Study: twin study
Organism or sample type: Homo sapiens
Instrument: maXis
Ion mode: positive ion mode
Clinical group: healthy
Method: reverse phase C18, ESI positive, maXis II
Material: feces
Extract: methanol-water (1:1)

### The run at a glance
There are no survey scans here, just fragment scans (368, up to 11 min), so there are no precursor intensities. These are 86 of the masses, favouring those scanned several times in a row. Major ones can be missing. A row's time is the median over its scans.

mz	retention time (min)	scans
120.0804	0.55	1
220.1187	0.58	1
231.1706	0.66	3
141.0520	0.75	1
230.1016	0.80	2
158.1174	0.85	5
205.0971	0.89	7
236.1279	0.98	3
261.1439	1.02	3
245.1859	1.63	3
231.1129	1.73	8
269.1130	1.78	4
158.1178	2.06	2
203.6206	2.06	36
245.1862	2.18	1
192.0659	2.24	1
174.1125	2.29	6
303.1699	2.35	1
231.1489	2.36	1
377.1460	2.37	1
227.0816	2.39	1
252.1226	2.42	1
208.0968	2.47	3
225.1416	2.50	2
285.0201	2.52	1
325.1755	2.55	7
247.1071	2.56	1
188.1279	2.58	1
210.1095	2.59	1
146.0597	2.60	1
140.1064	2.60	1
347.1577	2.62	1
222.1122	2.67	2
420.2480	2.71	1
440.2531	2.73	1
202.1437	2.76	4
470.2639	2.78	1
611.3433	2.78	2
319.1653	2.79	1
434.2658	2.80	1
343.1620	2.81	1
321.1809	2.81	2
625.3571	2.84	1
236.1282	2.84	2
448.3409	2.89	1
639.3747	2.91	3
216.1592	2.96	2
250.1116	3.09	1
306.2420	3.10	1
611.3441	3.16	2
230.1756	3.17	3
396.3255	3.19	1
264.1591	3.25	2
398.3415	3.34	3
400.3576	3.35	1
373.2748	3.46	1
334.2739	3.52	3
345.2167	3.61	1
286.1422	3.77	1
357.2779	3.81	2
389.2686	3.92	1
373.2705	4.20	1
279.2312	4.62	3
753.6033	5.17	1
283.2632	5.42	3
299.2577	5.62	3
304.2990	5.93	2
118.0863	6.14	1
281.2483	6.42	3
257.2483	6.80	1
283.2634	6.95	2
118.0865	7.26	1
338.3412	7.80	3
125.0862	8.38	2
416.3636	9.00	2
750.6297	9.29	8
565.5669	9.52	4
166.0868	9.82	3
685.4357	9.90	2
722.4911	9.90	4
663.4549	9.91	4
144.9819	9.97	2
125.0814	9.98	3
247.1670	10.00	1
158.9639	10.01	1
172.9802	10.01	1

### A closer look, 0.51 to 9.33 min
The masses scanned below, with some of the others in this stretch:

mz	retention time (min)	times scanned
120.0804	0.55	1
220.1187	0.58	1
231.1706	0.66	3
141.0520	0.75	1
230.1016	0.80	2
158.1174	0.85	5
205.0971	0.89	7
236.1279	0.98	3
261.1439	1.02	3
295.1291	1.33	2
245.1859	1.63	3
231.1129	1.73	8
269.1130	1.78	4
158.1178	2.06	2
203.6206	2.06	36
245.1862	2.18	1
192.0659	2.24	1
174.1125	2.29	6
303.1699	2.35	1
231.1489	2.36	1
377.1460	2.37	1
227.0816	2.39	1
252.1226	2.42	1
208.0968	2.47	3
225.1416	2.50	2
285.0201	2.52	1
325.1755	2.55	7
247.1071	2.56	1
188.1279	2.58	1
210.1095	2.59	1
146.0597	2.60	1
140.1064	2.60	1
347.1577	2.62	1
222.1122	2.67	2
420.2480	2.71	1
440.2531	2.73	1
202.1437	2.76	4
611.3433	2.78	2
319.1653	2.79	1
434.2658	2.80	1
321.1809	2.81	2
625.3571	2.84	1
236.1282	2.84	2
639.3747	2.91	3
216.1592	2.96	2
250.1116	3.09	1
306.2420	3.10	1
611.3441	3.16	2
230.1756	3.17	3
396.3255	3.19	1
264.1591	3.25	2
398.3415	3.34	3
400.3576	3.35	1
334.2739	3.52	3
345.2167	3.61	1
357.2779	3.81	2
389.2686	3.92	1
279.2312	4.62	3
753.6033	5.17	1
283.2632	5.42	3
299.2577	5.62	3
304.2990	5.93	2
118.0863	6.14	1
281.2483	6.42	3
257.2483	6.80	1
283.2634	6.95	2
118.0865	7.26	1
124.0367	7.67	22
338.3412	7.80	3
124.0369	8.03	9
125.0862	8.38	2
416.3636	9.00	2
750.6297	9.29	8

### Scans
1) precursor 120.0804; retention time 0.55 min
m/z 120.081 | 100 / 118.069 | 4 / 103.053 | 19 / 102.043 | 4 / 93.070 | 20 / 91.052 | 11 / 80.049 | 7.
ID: Composition C8H10N+; not identified further.
Annotated peaks: 80.049 C5H6N+ (loss of C3H4); 93.070 C7H9+ (loss of HCN); 103.053 C8H7+ (loss of NH3); 120.081 C8H10N+ precursor

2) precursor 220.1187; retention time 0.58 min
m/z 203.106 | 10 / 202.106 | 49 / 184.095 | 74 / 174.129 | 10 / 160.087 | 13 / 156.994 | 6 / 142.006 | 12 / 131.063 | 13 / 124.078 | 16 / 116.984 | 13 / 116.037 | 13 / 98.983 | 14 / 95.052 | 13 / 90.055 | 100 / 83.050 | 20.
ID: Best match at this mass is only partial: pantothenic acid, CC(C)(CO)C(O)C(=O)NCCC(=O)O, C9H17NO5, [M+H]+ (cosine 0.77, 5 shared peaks). Ranked ion formulas (unconfirmed): C9H18NO5+, score 0.71. Top candidate: [M+H]+ of C9H17NO5. Assuming C9H18NO5+: assigned product ions: 202.106 C9H16NO4+, 184.095 C9H14NO3+, 90.055 C3H8NO2+.

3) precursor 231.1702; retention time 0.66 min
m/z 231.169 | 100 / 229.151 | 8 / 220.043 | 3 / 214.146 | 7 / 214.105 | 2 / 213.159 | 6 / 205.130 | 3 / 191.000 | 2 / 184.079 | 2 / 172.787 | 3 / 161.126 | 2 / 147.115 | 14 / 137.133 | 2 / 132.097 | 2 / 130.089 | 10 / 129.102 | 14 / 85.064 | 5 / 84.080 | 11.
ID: Ion C11H23N2O3+, likely [M+H]+ of C11H22N2O3; structure open.

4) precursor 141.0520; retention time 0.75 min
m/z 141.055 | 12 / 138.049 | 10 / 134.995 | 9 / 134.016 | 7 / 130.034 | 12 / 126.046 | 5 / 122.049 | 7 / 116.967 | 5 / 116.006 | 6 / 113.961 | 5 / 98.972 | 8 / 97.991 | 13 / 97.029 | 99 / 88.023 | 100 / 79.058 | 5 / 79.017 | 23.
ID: Fragments with one fitting formula: 97.029 C5H5O2+, 79.017 C5H3O+.

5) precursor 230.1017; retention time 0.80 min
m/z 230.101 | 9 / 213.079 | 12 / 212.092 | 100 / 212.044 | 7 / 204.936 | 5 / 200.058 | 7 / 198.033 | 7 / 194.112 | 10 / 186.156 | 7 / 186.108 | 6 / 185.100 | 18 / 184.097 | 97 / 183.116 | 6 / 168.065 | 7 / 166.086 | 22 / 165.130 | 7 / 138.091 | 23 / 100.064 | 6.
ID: Ion C10H16NO5+, likely [M+H]+ of C10H15NO5; structure open. Likely class: Carboxylic acids and derivatives. A better scan would help confirm this.
Ranked candidates for C10H15NO5 [M+H]+: 2-(2-oxopiperidin-1-yl)pentanedioic acid, O=C(O)CCC(C(=O)O)N1CCCCC1=O 0.40; CC(C)C(C(=O)O)N1C(=O)CCC1C(=O)O (in silico) 0.08; other 0.52
Annotated peaks: 138.091 C8H12NO+ (loss of C2H4O4); 166.086 C9H12NO2+ (loss of CH2O2 + H2O); 168.065 C8H10NO3+ (loss of C2H6O2); 212.092 C10H14NO4+ (loss of H2O); 230.101 C10H16NO5+ precursor

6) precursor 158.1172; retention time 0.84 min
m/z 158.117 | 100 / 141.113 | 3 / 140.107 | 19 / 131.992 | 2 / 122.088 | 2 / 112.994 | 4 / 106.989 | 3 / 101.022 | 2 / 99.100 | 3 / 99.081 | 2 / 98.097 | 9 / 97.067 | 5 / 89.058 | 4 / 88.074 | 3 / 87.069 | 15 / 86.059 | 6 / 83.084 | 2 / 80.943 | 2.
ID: Composition C8H16NO2+; not identified further. A better scan would help confirm this.

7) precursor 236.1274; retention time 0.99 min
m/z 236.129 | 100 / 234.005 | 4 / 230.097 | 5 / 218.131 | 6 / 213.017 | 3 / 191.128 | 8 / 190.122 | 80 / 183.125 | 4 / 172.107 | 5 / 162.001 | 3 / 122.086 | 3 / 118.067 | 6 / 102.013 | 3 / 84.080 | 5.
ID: Ion C13H18NO3+, likely [M+H]+ of C13H17NO3; structure open.
Ranked candidates for C13H17NO3 [M+H]+: 3-methyl-2-(phenacylamino)butanoic acid, CC(C)C(NCC(=O)c1ccccc1)C(=O)O 0.23; other 0.77
Annotated peaks: 84.080 C5H10N+ (loss of C8H8O3); 190.122 C12H16NO+ (loss of CH2O2); 236.129 C13H18NO3+ precursor

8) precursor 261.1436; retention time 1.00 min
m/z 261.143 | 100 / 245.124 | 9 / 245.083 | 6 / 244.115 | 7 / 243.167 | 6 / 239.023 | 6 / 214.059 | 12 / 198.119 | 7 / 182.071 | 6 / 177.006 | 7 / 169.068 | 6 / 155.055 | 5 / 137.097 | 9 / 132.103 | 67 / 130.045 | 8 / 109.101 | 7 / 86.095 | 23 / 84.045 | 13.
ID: Composition C11H21N2O5+; not identified further. A better scan would help confirm this.

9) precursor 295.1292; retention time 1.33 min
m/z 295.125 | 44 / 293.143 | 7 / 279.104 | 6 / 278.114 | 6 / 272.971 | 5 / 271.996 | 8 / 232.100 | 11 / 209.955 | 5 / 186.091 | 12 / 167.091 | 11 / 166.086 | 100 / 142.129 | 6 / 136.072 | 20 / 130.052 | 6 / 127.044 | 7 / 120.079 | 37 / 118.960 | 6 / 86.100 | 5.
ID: Tentatively Glutamylphenylalanine, NC(CCC(=O)NC(Cc1ccccc1)C(=O)O)C(=O)O (C14H18N2O5, [M+H]+).
Ranked candidates for C14H18N2O5 [M+H]+: Glutamylphenylalanine, NC(CCC(=O)NC(Cc1ccccc1)C(=O)O)C(=O)O 0.58; other 0.42
Annotated peaks: 166.086 C9H12NO2+ (loss of C5H7NO3); 186.091 C12H12NO+ (loss of C2H7NO4); 295.125 C14H19N2O5+ precursor

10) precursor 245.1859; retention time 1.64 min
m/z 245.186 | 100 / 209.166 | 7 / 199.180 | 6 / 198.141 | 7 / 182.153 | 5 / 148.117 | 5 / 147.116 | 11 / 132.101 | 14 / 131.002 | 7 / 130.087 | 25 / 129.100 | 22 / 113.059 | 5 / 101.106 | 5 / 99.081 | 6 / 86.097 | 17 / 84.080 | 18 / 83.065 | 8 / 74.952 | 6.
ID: [M+H]+ of C12H24N2O3; a weak lead is Leucylleucine, CC(C)CC(N)C(=O)NC(CC(C)C)C(=O)O or something close to it. A better scan would help confirm this.
Ranked candidates for C12H24N2O3 [M+H]+: Leucylleucine, CC(C)CC(N)C(=O)NC(CC(C)C)C(=O)O 0.11; Isoleucylisoleucine, CCC(C)C(N)C(=O)NC(C(=O)O)C(C)CC 0.05; H-Leu-Ile-OH, CCC(C)C(NC(=O)C(N)CC(C)C)C(=O)O 0.05; H-Ile-Leu-OH, CCC(C)C(N)C(=O)NC(CC(C)C)C(=O)O 0.03; other 0.76
Annotated peaks: 84.080 C5H10N+ (loss of C7H15NO3); 86.097 C5H12N+ (loss of C7H13NO3); 113.059 C6H9O2+ (loss of C6H16N2O); 130.087 C6H12NO2+ (loss of C6H13NO); 132.101 C6H14NO2+ (loss of C6H11NO); 147.116 C11H15+; 182.153 C11H20NO+ (loss of CH5NO2); 199.180 C11H23N2O+ (loss of CH2O2); 245.186 C12H25N2O3+ precursor

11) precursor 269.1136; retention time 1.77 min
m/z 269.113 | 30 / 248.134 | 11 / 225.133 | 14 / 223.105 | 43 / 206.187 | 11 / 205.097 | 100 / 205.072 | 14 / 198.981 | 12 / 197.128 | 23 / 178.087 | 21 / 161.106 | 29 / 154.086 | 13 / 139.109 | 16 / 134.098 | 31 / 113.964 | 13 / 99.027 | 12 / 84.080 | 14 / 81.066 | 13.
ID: Best ion formula, uncertain: C12H17N2O5+.

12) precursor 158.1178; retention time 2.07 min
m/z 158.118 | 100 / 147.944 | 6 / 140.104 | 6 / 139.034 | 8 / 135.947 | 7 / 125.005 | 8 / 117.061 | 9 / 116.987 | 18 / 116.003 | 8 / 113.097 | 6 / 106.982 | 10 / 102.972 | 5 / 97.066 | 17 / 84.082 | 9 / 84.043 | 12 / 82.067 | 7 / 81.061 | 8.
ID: Ion C8H16NO2+, likely [M+H]+ of C8H15NO2; structure open.

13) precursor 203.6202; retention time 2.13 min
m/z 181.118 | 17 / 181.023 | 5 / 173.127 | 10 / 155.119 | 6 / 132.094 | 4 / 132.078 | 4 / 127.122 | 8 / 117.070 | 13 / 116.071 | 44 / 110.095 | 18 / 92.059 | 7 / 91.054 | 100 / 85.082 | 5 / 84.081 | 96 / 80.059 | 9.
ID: Unknown.

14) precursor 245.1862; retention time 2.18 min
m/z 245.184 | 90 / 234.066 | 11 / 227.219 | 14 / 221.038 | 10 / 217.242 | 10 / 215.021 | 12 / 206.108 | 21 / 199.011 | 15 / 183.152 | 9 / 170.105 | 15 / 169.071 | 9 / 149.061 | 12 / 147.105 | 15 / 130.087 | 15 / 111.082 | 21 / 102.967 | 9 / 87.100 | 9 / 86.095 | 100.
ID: Ion C12H25N2O3+, likely [M+H]+ of C12H24N2O3; structure open.
Ranked candidates for C12H24N2O3 [M+H]+: Leucylleucine, CC(C)CC(N)C(=O)NC(CC(C)C)C(=O)O 0.09; H-Leu-Ile-OH, CCC(C)C(NC(=O)C(N)CC(C)C)C(=O)O 0.04; other 0.87
Annotated peaks: 86.095 C5H12N+ (loss of C7H13NO3); 147.105 C10H13N+•; 245.184 C12H25N2O3+ precursor

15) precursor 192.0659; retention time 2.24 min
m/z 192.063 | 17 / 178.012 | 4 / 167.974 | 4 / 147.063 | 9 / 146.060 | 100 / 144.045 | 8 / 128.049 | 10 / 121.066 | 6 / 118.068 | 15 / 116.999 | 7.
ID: Ion C10H10NO3+, likely [M+H]+ of C10H9NO3; structure open. A better scan would help confirm this.
Ranked candidates for C10H9NO3 [M+H]+: (2-oxo-2,3-dihydro-1H-indol-3-yl)acetic acid, O=C(O)CC1C(O)=Nc2ccccc21 0.20; 3-oxo-2,4-dihydro-1H-quinoline-2-carboxylic acid, O=C(O)C1Nc2ccccc2CC1=O 0.06; 2-oxo-1,2,3,4-tetrahydroquinoline-4-carboxylic acid, O=C(O)C1CC(O)=Nc2ccccc21 0.03; 5-hydroxyindole-3-acetic acid, O=C(O)Cc1c[nH]c2ccc(O)cc12 0.03; other 0.68
Annotated peaks: 128.049 C9H6N+ (loss of CH2O2 + H2O); 146.060 C9H8NO+ (loss of CH2O2); 192.063 C10H10NO3+ precursor

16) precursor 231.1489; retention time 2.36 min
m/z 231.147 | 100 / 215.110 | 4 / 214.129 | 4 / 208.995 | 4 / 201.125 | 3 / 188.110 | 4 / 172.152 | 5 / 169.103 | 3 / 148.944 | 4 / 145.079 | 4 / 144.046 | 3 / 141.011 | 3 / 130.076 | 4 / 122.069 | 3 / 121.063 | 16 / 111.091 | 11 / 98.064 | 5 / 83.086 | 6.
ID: Best ion formula, uncertain: C14H19N2O+. The call may need more than this one scan.

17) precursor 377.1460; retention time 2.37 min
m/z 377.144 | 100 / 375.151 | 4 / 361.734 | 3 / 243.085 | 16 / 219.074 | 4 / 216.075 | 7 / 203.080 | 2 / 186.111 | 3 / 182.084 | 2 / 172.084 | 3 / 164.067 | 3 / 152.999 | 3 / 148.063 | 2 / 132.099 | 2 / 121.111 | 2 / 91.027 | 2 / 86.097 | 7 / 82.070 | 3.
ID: Tentatively Riboflavin, Cc1cc2nc3c(=O)[nH]c(=O)nc-3n(CC(O)C(O)C(O)CO)c2cc1C (C17H20N4O6, [M+H]+).
Ranked candidates for C17H20N4O6 [M+H]+: Riboflavin, Cc1cc2nc3c(=O)[nH]c(=O)nc-3n(CC(O)C(O)C(O)CO)c2cc1C 0.58; Cc1ccc2c(nc3c(=O)[nH]c(=O)nc-3n2CC(O)C(O)C(O)CO)c1C 0.09; Cc1ccc2nc3c(=O)[nH]c(=O)nc-3n(CC(O)C(O)C(O)CO)c2c1C 0.03; other 0.30
Annotated peaks: 86.097 C5H12N+; 148.063 C8H8N2O+•; 164.067 C4H10N3O4+; 182.084 C12H10N2+•; 186.111 C9H16NO3+ (loss of C8H5N3O3); 203.080 C11H11N2O2+ (loss of C6H10N2O4); 216.075 C11H10N3O2+ (loss of C6H11NO4); 377.144 C17H21N4O6+ precursor

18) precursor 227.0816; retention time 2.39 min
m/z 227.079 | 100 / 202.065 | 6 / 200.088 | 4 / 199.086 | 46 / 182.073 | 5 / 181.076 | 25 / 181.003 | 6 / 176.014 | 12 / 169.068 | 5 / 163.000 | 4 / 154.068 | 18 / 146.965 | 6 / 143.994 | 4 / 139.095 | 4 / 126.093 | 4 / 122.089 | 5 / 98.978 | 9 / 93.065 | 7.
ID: Ion C13H11N2O2+, likely [M+H]+ of C13H10N2O2; structure open.

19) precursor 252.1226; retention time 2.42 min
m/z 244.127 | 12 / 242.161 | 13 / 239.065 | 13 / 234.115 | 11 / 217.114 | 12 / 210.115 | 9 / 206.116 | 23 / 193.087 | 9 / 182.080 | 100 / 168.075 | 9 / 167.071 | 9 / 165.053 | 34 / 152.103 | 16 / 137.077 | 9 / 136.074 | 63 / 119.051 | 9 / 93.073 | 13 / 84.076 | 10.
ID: Ion C13H18NO4+, likely [M+H]+ of C13H17NO4; structure open.
Ranked candidates for C13H17NO4 [M+H]+: Tyr-C4:0, CCCC(=O)NC(Cc1ccc(O)cc1)C(=O)O 0.15; CC(C)C(=O)NC(Cc1ccc(O)cc1)C(=O)O 0.13; other 0.72
Annotated peaks: 165.053 C9H9O3+ (loss of C4H9NO); 182.080 C9H12NO3+ (loss of C4H6O); 206.116 C12H16NO2+ (loss of CH2O2)

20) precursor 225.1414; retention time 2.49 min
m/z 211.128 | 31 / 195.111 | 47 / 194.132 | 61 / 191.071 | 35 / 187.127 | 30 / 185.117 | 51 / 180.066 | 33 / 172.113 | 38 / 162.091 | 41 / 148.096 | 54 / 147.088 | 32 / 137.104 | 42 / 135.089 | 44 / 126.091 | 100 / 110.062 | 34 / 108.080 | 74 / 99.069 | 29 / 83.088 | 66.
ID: Fragments with one fitting formula: 108.080 C7H10N+.

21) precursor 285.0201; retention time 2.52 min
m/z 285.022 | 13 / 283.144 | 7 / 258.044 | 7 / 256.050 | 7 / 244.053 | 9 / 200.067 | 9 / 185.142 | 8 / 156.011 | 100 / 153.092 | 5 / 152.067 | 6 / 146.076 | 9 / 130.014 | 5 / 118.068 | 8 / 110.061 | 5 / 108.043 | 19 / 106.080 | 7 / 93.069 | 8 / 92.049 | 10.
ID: [M+H]+ of C10H9ClN4O2S; a weak lead is Sulfaclozine, Nc1ccc(S(=O)(=O)Nc2cncc(Cl)n2)cc1 or something close to it.
Annotated peaks: 92.049 C6H6N+ (loss of C4H4ClN3O2S); 93.069 C7H9+ (loss of C3HClN4O2S); 156.011 C6H6NO2S+ (loss of C4H4ClN3); 285.022 C10H10ClN4O2S+ precursor

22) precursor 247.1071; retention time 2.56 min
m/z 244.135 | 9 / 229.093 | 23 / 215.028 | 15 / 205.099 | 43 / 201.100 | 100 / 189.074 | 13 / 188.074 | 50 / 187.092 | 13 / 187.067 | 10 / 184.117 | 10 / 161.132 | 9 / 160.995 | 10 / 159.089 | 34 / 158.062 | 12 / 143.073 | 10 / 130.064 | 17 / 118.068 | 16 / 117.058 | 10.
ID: Likely N-Acetyltryptophan, CC(=O)NC(Cc1c[nH]c2ccccc12)C(=O)O or a close isomer (C13H14N2O3, [M+H]+).

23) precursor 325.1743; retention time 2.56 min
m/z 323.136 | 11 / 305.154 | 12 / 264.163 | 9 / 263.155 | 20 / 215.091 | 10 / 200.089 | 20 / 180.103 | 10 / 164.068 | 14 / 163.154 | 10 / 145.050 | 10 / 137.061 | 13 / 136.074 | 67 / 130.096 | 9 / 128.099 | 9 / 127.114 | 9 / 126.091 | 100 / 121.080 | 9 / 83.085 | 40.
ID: Best ion formula, uncertain: C16H25N2O5+. A better scan would help confirm this.

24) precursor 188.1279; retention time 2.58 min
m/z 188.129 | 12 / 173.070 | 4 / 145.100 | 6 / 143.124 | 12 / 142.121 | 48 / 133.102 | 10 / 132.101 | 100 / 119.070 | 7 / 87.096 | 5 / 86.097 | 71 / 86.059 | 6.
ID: Ion C9H18NO3+, likely [M+H]+ of C9H17NO3; structure open.
Ranked candidates for C9H17NO3 [M+H]+: 4-methyl-2-(propanoylamino)pentanoic acid, CCC(=O)NC(CC(C)C)C(=O)O 0.21; other 0.79
Annotated peaks: 86.059 C4H8NO+ (loss of C5H10O2); 86.097 C5H12N+ (loss of C4H6O3); 119.070 C5H11O3+ (loss of C4H7N); 132.101 C6H14NO2+ (loss of C3H4O); 188.129 C9H18NO3+ precursor

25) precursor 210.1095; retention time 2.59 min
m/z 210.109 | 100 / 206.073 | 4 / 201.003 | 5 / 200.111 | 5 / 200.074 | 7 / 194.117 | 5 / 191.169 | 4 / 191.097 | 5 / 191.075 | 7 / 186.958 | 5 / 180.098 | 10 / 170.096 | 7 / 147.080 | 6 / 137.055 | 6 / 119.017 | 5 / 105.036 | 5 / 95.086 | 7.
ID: Comes out with scan 24, and together they fit one molecule, C9H17NO3, as [M+H]+ there and [M+Na]+ here. That would make the ion C9H17NNaO3+.

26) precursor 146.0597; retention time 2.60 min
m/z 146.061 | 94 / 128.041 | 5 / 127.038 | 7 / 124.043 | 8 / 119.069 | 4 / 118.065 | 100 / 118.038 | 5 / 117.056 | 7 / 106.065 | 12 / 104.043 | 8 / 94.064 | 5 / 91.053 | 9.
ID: Ranked ion formulas (unconfirmed): C9H8NO+, score 0.95. Assuming C9H8NO+: assigned product ions: 118.065 C8H8N+, 91.053 C7H7+. Losses from the precursor: CO to 118.065.

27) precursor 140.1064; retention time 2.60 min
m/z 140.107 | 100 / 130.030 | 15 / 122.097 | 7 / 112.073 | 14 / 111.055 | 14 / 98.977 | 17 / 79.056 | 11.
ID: Best ion formula, uncertain: C8H14NO+. A better scan would help confirm this.

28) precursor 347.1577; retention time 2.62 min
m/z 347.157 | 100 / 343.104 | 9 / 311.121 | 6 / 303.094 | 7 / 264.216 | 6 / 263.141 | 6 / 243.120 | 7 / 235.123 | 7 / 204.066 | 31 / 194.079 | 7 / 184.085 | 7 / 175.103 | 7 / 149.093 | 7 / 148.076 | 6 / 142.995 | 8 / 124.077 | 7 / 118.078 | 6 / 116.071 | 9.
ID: Best ion formula, uncertain: C16H24N2NaO5+. This ion alone may not settle the call.
Annotated peaks: 118.078 C9H10+•; 142.995 C3H4NaO5+; 148.076 C9H10NO+ (loss of C7H14NNaO4); 149.093 C8H14NaO+ (loss of C8H10N2O4); 194.079 C8H13NNaO3+ (loss of C8H11NO2); 204.066 C11H10NO3+; 243.120 C10H20NaO5+ (loss of C6H4N2); 303.094 C13H16N2NaO5+ (loss of C3H8); 347.157 C16H24N2NaO5+ precursor

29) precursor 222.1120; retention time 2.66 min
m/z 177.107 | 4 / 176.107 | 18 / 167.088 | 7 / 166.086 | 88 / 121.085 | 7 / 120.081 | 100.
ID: Ion C12H16NO3+, likely [M+H]+ of C12H15NO3; structure open. A better scan would help confirm this.
Annotated peaks: 120.081 C8H10N+ (loss of C4H6O3); 166.086 C9H12NO2+ (loss of C3H4O); 176.107 C11H14NO+ (loss of CH2O2)

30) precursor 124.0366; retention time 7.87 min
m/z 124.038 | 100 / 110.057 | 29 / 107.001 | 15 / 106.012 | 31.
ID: Best ion formula, uncertain: C4H7NNaO2+. A better scan would help confirm this.

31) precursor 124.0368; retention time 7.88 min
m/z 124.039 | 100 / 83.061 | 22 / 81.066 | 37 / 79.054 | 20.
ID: Best ion formula, uncertain: C6H6NO2+.

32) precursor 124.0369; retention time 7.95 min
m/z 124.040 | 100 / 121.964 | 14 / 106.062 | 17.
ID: Best ion formula, uncertain: C4H7NNaO2+. A better scan would help confirm this.

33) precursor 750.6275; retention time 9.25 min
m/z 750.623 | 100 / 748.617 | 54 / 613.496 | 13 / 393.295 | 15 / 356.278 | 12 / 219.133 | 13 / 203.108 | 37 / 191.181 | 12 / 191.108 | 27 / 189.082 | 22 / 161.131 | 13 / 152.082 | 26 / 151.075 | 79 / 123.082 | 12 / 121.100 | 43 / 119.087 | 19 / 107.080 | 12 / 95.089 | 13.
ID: Fragments with one fitting formula: 121.100 C9H13+.

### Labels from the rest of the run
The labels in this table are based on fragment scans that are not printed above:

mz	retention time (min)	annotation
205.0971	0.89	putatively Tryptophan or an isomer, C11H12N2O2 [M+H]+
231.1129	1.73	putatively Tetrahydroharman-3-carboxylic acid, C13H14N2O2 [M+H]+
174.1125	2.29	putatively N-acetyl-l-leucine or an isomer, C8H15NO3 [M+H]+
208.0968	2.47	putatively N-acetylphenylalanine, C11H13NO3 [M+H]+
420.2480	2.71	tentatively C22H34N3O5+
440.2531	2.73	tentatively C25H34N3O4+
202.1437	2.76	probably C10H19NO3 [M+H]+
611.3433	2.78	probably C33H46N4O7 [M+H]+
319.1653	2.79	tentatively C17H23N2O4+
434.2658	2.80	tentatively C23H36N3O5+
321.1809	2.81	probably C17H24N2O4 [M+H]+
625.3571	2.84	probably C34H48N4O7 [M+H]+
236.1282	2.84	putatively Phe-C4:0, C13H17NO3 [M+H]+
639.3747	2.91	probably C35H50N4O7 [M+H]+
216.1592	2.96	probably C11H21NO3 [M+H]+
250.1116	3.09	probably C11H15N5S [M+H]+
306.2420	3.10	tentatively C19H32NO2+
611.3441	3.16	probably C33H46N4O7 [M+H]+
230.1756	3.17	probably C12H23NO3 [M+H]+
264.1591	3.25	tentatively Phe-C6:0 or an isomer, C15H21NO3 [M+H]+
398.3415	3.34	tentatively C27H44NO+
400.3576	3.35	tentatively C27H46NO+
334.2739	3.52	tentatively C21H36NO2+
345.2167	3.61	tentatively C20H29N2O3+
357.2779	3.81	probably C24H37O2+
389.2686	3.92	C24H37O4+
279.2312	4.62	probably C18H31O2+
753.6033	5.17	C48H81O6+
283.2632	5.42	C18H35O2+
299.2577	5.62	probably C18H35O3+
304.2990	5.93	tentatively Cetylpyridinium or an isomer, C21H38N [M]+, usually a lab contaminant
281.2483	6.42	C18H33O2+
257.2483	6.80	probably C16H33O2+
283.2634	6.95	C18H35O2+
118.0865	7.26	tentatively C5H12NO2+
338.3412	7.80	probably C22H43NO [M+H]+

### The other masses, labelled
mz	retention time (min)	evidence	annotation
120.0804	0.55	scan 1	C8H10N+
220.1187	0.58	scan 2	unlabelled
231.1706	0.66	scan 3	probably C11H22N2O3 [M+H]+
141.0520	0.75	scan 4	unlabelled
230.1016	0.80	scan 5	probably C10H15NO5 [M+H]+
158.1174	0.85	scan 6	probably C8H16NO2+
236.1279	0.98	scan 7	probably C13H17NO3 [M+H]+
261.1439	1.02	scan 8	probably C11H21N2O5+
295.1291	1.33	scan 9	tentatively Glutamylphenylalanine, C14H18N2O5 [M+H]+
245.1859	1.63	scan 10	tentatively Leucylleucine or an isomer, C12H24N2O3 [M+H]+
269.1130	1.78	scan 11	tentatively C12H17N2O5+
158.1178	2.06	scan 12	probably C8H15NO2 [M+H]+
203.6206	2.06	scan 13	unlabelled
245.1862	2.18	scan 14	probably C12H24N2O3 [M+H]+
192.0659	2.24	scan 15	probably C10H9NO3 [M+H]+
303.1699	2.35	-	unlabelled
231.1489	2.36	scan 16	tentatively C14H19N2O+
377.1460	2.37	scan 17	tentatively Riboflavin, C17H20N4O6 [M+H]+
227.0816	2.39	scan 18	probably C13H10N2O2 [M+H]+
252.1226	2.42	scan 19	probably C13H17NO4 [M+H]+
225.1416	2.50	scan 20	unlabelled
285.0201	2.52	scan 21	tentatively Sulfaclozine or an isomer, C10H9ClN4O2S [M+H]+, often an added standard
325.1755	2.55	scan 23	tentatively C16H25N2O5+
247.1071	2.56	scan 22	likely N-Acetyltryptophan or an isomer, C13H14N2O3 [M+H]+
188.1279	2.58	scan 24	probably C9H17NO3 [M+H]+
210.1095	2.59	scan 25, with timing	probably [M+Na]+ of the molecule that gives 188.1279 (C9H17NO3)
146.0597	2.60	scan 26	unlabelled
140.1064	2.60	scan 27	tentatively C8H14NO+
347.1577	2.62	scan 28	tentatively C16H24N2NaO5+
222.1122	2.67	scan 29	probably C12H15NO3 [M+H]+
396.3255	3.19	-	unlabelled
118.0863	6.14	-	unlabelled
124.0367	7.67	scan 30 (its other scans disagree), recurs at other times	tentatively C4H7NNaO2+ (perhaps background, or a peak's tail)
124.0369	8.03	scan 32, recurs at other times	tentatively C4H7NNaO2+ (perhaps background, or a peak's tail)
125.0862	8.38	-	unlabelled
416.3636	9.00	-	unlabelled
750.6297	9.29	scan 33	unlabelled

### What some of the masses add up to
- At 2.58 min, 2 masses probably come from one molecule, C9H17NO3: 188.1279 [M+H]+ and 210.1095 [M+Na]+.